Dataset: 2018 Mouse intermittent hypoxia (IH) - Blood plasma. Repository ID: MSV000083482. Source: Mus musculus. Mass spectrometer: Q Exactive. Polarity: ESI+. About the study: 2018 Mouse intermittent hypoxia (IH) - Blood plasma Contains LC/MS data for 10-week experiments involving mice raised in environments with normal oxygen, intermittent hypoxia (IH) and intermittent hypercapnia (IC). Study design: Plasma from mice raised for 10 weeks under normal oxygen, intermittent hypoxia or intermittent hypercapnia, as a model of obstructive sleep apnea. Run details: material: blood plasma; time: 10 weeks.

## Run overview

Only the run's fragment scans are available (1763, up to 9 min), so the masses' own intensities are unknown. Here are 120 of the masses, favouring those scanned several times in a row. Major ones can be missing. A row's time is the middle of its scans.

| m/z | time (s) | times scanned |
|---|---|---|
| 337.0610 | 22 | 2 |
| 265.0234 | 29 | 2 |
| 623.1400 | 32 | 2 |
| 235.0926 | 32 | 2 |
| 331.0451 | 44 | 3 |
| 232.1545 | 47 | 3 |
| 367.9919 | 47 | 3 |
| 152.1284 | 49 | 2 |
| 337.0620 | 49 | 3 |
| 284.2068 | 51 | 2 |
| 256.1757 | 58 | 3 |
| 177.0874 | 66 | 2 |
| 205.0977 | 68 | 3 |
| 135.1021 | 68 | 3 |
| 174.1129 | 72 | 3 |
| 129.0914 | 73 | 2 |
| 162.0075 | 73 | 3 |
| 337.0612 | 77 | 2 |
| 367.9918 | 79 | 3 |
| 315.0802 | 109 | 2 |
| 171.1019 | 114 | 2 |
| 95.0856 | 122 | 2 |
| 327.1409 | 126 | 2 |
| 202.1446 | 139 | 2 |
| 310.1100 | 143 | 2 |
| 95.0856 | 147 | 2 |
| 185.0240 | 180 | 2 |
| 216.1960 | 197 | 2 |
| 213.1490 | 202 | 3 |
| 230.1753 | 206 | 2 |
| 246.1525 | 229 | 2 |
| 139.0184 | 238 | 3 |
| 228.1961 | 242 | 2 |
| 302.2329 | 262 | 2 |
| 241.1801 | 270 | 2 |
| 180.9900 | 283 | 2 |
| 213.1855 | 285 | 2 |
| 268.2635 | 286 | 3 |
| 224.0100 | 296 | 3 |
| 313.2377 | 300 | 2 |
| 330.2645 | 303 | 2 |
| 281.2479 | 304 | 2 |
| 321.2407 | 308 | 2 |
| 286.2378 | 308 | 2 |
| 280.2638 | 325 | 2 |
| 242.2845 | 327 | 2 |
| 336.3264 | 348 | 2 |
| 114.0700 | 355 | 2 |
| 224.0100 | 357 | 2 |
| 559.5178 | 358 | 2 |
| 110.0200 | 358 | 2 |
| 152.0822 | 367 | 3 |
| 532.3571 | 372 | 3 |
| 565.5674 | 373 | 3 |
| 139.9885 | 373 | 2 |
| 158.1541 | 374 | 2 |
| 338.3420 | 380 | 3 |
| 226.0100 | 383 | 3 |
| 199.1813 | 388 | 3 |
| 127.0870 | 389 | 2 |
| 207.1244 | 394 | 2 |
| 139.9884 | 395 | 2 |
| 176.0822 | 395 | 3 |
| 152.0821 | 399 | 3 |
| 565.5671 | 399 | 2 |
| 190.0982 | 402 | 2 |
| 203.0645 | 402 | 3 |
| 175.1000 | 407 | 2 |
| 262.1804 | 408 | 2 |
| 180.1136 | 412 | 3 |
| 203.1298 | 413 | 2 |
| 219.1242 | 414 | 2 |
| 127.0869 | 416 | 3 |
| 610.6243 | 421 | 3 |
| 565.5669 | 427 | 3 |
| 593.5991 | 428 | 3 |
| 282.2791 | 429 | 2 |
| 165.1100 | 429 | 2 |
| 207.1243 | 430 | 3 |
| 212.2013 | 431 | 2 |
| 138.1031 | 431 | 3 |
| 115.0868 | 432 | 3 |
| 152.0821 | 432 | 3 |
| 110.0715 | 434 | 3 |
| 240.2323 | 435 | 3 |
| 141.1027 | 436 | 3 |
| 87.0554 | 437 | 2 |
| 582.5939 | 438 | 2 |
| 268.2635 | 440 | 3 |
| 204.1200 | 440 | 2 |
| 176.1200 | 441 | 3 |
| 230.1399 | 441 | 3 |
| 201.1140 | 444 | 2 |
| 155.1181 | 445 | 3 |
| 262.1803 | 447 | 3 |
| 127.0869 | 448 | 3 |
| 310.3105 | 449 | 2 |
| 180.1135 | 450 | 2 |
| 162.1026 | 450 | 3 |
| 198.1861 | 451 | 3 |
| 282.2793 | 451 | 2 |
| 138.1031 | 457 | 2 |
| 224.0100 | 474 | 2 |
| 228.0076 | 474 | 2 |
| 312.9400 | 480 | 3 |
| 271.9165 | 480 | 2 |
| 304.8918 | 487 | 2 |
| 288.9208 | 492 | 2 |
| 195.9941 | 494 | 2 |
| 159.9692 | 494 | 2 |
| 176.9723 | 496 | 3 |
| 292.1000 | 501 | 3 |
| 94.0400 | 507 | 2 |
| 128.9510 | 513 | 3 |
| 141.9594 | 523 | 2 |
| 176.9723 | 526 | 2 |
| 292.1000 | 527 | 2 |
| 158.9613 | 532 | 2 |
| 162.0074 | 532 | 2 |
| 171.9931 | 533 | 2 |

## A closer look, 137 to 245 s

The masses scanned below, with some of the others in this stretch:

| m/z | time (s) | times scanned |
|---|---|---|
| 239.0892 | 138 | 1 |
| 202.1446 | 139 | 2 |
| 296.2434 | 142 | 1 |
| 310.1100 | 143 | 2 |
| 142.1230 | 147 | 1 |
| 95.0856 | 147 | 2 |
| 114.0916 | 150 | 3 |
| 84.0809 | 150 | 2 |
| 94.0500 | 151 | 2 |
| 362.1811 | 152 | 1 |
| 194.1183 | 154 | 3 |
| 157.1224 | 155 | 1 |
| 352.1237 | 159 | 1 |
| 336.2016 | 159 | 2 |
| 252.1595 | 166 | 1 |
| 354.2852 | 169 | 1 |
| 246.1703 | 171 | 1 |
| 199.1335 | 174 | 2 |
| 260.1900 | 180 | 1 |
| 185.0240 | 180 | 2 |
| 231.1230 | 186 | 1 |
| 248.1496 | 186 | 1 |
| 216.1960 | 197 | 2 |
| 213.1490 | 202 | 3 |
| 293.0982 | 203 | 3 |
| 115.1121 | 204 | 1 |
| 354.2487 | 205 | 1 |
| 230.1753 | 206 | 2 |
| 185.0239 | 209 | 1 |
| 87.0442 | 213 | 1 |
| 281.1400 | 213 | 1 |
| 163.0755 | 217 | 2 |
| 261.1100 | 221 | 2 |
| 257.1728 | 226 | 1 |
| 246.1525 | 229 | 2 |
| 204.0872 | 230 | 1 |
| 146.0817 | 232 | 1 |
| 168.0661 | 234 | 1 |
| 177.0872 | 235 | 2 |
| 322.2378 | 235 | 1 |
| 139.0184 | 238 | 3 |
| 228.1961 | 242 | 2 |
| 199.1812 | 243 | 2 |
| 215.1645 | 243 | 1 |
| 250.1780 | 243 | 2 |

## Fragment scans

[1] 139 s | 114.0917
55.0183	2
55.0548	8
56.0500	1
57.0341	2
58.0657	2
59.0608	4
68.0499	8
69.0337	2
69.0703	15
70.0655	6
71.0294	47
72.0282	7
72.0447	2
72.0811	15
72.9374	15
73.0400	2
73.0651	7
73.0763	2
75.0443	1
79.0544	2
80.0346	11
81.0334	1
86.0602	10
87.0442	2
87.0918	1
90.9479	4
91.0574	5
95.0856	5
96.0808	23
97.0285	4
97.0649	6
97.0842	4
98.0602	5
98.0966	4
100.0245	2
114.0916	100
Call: C6H12NO+; most likely C6H11NO as [M+H]+. No structure assigned. Confidence 0.75.
Annotated peaks: 114.0916: C6H12NO+ precursor; 98.0602: C5H8NO+; 97.0649: C6H9O+; 96.0808: C6H10N+; 86.0602: C4H8NO+; 73.0651: C4H9O+; 72.0811: C4H10N+; 70.0655: C4H8N+; 69.0703: C5H9+; 68.0499: C4H6N+; 58.0657: C3H8N+; 55.0548: C4H7+

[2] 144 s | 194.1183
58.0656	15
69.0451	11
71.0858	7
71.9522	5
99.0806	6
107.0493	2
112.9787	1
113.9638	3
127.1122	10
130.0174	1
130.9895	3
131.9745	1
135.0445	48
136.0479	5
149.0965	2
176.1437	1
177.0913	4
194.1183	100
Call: C11H16NO2+; most likely C11H15NO2 as [M+H]+. No structure assigned. Confidence 0.80.
Annotated peaks: 194.1183: C11H16NO2+ precursor; 177.0913: C11H13O2+; 149.0965: C10H13O+; 135.0445: C8H7O2+; 127.1122: C8H15O+; 107.0493: C7H7O+; 99.0806: C6H11O+; 71.0858: C5H11+; 58.0656: C3H8N+

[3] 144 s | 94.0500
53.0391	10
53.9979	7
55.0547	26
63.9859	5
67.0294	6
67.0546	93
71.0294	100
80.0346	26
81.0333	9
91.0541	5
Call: Unassigned.

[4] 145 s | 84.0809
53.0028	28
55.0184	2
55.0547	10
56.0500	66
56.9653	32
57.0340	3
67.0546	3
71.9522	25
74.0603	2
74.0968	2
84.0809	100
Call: Ion formula C5H10N+; adduct and structure open.

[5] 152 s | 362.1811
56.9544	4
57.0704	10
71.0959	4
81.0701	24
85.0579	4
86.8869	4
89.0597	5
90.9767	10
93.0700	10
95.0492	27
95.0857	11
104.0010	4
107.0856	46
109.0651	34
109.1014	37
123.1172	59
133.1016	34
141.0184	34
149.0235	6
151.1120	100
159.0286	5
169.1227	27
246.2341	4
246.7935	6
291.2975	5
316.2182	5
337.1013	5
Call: C16H28NO8+; most likely C16H24O8 as [M+NH4]+. No structure assigned. Confidence 0.97.
Annotated peaks: 169.1227: C10H17O2+; 159.0286: C6H7O5+; 151.1120: C10H15O+; 149.0235: C8H5O3+; 141.0184: C6H5O4+; 133.1016: C10H13+; 123.1172: C9H15+; 109.1014: C8H13+; 109.0651: C7H9O+; 107.0856: C8H11+; 95.0857: C7H11+; 95.0492: C6H7O+; 93.0700: C7H9+; 89.0597: C4H9O2+; 81.0701: C6H9+; 57.0704: C4H9+

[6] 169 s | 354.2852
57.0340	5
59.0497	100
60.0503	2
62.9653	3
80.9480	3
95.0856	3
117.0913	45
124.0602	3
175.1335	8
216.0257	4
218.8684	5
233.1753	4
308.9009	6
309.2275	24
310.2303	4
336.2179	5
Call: C17H40NO6+; most likely C17H36O6 as [M+NH4]+. No structure assigned. Confidence 0.96. Likely class: Organooxygen compounds.
Chance of each structure for C17H36O6 [M+NH4]+: CCOCC(C)OCC(C)OCC(C)OCC(C)OCC(C)O, p=46%; CCOC(C)COC(C)COC(C)COC(C)COC(C)CO, p=29%; something else, p=25%
Annotated peaks: 309.2275: C15H33O6+; 175.1335: C9H19O3+; 117.0913: C6H13O2+; 59.0497: C3H7O+; 57.0340: C3H5O+

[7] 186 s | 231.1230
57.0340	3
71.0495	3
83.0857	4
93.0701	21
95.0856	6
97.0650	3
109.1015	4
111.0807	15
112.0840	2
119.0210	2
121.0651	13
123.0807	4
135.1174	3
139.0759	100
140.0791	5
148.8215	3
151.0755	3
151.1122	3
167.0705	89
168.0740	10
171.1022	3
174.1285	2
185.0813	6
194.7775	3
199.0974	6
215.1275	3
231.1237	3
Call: C11H19O5+; most likely C11H18O5 as [M+H]+. No structure assigned. Confidence 0.97.
Chance of each structure for C11H18O5 [M+H]+: dimethyl 4-oxononanedioate, COC(=O)CCCCC(=O)CCC(=O)OC, p=18%; something else, p=82%
Annotated peaks: 231.1237: C11H19O5+ precursor; 199.0974: C10H15O4+; 185.0813: C9H13O4+; 167.0705: C9H11O3+; 139.0759: C8H11O2+; 121.0651: C8H9O+; 111.0807: C7H11O+; 95.0856: C7H11+; 93.0701: C7H9+

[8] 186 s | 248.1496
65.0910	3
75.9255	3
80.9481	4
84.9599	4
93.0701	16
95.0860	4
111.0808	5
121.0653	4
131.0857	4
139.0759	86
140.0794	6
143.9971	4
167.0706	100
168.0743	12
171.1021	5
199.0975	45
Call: Appears at about the same time as scan 7, and the two masses fit one molecule, C11H18O5, as [M+H]+ there and [M+NH4]+ here. So this ion is probably C11H22NO5+.
Annotated peaks: 199.0975: C10H15O4+; 171.1021: C9H15O3+; 167.0706: C9H11O3+; 139.0759: C8H11O2+; 121.0653: C8H9O+; 111.0808: C7H11O+; 93.0701: C7H9+

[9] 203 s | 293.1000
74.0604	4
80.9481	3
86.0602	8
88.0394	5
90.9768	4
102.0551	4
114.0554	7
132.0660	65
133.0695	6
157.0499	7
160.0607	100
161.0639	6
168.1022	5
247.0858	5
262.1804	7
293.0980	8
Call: Fragments with one fitting formula: 157.0499 C7H9O4+, 132.0660 C5H10NO3+, 114.0554 C5H8NO2+, 88.0394 C3H6NO2+, 86.0602 C4H8NO+.

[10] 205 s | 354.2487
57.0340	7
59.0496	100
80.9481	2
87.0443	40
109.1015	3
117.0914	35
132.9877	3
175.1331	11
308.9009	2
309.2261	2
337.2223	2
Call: C16H36NO7+; most likely C16H32O7 as [M+NH4]+. No structure assigned. Confidence 0.98.
Chance of each structure for C16H32O7 [M+NH4]+: CC(O)COC(C)COC(C)COC(C)COC(C)COC=O (in silico), p=11%; CC(COC(C)COC(C)COC(C)COC(C)CO)OC=O (in silico), p=5%; something else, p=84%
Annotated peaks: 175.1331: C9H19O3+; 117.0914: C6H13O2+; 87.0443: C4H7O2+; 59.0496: C3H7O+; 57.0340: C3H5O+

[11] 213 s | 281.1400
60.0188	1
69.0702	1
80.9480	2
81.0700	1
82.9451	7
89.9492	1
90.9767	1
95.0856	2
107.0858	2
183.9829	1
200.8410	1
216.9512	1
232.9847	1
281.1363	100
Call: Fragments with one fitting formula: 107.0858 C8H11+, 95.0856 C7H11+, 81.0700 C6H9+, 69.0702 C5H9+.

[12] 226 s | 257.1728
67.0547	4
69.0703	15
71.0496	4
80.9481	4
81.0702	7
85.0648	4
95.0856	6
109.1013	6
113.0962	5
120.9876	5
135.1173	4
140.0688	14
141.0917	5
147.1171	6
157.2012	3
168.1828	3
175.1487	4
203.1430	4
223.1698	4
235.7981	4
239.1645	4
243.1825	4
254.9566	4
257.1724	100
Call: C12H26NaO4+; most likely C12H26O4 as [M+Na]+. No structure assigned. Confidence 0.92. Likely class: Organooxygen compounds. This ion alone may not settle the call.
Annotated peaks: 257.1724: C12H26NaO4+ precursor; 147.1171: C11H15+; 141.0917: C8H13O2+; 135.1173: C10H15+; 113.0962: C7H13O+; 109.1013: C8H13+; 95.0856: C7H11+; 85.0648: C5H9O+; 81.0702: C6H9+; 71.0496: C4H7O+; 69.0703: C5H9+; 67.0547: C5H7+

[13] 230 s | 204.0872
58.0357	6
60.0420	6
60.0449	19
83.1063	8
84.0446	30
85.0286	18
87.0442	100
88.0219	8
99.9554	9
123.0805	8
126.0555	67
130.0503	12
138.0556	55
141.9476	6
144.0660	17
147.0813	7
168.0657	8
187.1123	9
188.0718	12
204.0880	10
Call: [M+H-H2O]+ of C8H15NO6; a weak lead is N-acetylglucosamine, CC(=O)NC1C(O)OC(CO)C(O)C1O or something close to it. Confidence 0.63. Likely class: Organooxygen compounds.
Chance of each structure for C8H15NO6 [M+H-H2O]+: N-acetylglucosamine, CC(=O)NC1C(O)OC(CO)C(O)C1O, p=42%; N-Acetyl-D-Mannosamine, CC(=O)NC(C=O)C(O)C(O)C(O)CO, p=9%; CC(=O)NC(O)C1OC(CO)C(O)C1O, p=5%; something else, p=44%
Annotated peaks: 204.0880: C8H14NO5+ precursor; 168.0657: C8H10NO3+; 144.0660: C6H10NO3+; 138.0556: C7H8NO2+; 130.0503: C5H8NO3+; 126.0555: C6H8NO2+; 87.0442: C4H7O2+; 85.0286: C4H5O2+; 84.0446: C4H6NO+; 60.0449: C2H6NO+

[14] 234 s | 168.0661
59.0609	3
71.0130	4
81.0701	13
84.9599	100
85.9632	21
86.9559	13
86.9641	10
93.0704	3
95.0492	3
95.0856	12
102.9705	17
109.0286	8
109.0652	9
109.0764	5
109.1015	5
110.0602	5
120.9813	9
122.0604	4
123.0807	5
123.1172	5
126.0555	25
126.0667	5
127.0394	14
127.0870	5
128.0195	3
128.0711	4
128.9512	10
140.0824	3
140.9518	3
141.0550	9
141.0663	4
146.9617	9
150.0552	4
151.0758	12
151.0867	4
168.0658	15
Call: Ion formula probably C8H10NO3+. Some main peaks are unassigned, so the spectrum may be mixed.

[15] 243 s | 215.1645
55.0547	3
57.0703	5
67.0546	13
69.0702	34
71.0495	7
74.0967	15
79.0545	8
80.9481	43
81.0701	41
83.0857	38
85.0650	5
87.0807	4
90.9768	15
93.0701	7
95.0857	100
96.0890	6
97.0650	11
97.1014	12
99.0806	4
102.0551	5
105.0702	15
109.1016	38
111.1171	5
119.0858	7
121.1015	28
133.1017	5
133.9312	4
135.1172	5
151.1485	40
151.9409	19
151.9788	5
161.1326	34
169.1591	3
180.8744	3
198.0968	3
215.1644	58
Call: C12H23O3+; most likely C12H22O3 as [M+H]+. No structure assigned. Confidence 0.96.
Chance of each structure for C12H22O3 [M+H]+: 11-Oxododecanoic acid, CC(=O)CCCCCCCCCC(=O)O, p=10%; something else, p=90%
Annotated peaks: 215.1644: C12H23O3+ precursor; 161.1326: C12H17+; 151.1485: C11H19+; 135.1172: C10H15+; 133.1017: C10H13+; 121.1015: C9H13+; 119.0858: C9H11+; 111.1171: C8H15+; 109.1016: C8H13+; 105.0702: C8H9+; 97.1014: C7H13+; 97.0650: C6H9O+; 95.0857: C7H11+; 93.0701: C7H9+; 85.0650: C5H9O+; 83.0857: C6H11+; 81.0701: C6H9+; 79.0545: C6H7+; 71.0495: C4H7O+; 69.0702: C5H9+; 67.0546: C5H7+; 57.0703: C4H9+

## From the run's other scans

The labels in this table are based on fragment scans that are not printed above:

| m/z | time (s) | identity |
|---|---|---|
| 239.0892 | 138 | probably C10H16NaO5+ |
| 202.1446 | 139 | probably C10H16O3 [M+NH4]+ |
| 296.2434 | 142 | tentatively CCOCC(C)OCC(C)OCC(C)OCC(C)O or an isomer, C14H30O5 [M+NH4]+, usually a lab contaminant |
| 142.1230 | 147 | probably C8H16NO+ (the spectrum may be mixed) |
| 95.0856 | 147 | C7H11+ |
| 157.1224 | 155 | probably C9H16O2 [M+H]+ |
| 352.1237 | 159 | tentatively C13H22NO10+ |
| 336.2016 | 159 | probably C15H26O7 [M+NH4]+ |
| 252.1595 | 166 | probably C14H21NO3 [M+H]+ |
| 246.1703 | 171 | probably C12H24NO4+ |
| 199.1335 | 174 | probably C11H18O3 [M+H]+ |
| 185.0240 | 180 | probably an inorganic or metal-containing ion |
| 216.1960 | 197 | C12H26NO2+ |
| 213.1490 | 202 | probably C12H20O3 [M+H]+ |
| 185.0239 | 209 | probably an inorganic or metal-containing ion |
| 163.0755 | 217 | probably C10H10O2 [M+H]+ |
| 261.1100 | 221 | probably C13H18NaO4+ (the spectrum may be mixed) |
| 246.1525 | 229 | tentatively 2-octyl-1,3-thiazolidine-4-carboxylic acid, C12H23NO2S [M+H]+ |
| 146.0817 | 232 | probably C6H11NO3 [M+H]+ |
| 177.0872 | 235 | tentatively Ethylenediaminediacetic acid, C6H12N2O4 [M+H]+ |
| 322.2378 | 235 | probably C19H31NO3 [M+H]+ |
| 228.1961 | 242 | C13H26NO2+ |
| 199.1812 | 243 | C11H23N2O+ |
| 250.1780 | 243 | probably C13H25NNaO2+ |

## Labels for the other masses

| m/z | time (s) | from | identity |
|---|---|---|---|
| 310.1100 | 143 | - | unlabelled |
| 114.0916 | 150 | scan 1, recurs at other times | probably C6H11NO [M+H]+ (perhaps background, or a peak's tail) |
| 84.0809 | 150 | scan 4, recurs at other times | probably C5H10N+ (perhaps background, or a peak's tail) |
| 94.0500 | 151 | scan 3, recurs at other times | unlabelled (perhaps background, or a peak's tail) |
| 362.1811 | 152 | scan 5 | probably C16H24O8 [M+NH4]+ |
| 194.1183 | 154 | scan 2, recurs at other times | probably C11H15NO2 [M+H]+ (perhaps background, or a peak's tail) |
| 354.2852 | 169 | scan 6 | probably C17H36O6 [M+NH4]+ |
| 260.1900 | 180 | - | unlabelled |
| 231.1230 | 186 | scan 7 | probably C11H18O5 [M+H]+ |
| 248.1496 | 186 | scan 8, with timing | probably [M+NH4]+ of the molecule that gives 231.1230 (C11H18O5) |
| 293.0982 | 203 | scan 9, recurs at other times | unlabelled (perhaps background, or a peak's tail) |
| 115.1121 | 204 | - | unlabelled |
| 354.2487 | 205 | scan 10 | probably C16H32O7 [M+NH4]+ |
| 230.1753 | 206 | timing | probably [M+NH4]+ of the molecule that gives 213.1490 (C12H20O3) |
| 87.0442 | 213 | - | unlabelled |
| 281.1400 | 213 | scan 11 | unlabelled |
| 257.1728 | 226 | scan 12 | probably C12H26O4 [M+Na]+ |
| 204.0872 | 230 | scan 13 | tentatively N-acetylglucosamine or an isomer, C8H15NO6 [M+H-H2O]+ |
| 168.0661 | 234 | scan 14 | tentatively C8H10NO3+ (the spectrum may be mixed) |
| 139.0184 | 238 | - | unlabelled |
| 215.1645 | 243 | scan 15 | probably C12H22O3 [M+H]+ |

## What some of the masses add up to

- At 186 s, 2 masses probably come from one molecule, C11H18O5: 231.1230 [M+H]+ and 248.1496 [M+NH4]+.
- At 202 s, 2 masses probably come from one molecule, C12H20O3: 213.1490 [M+H]+ and 230.1753 [M+NH4]+.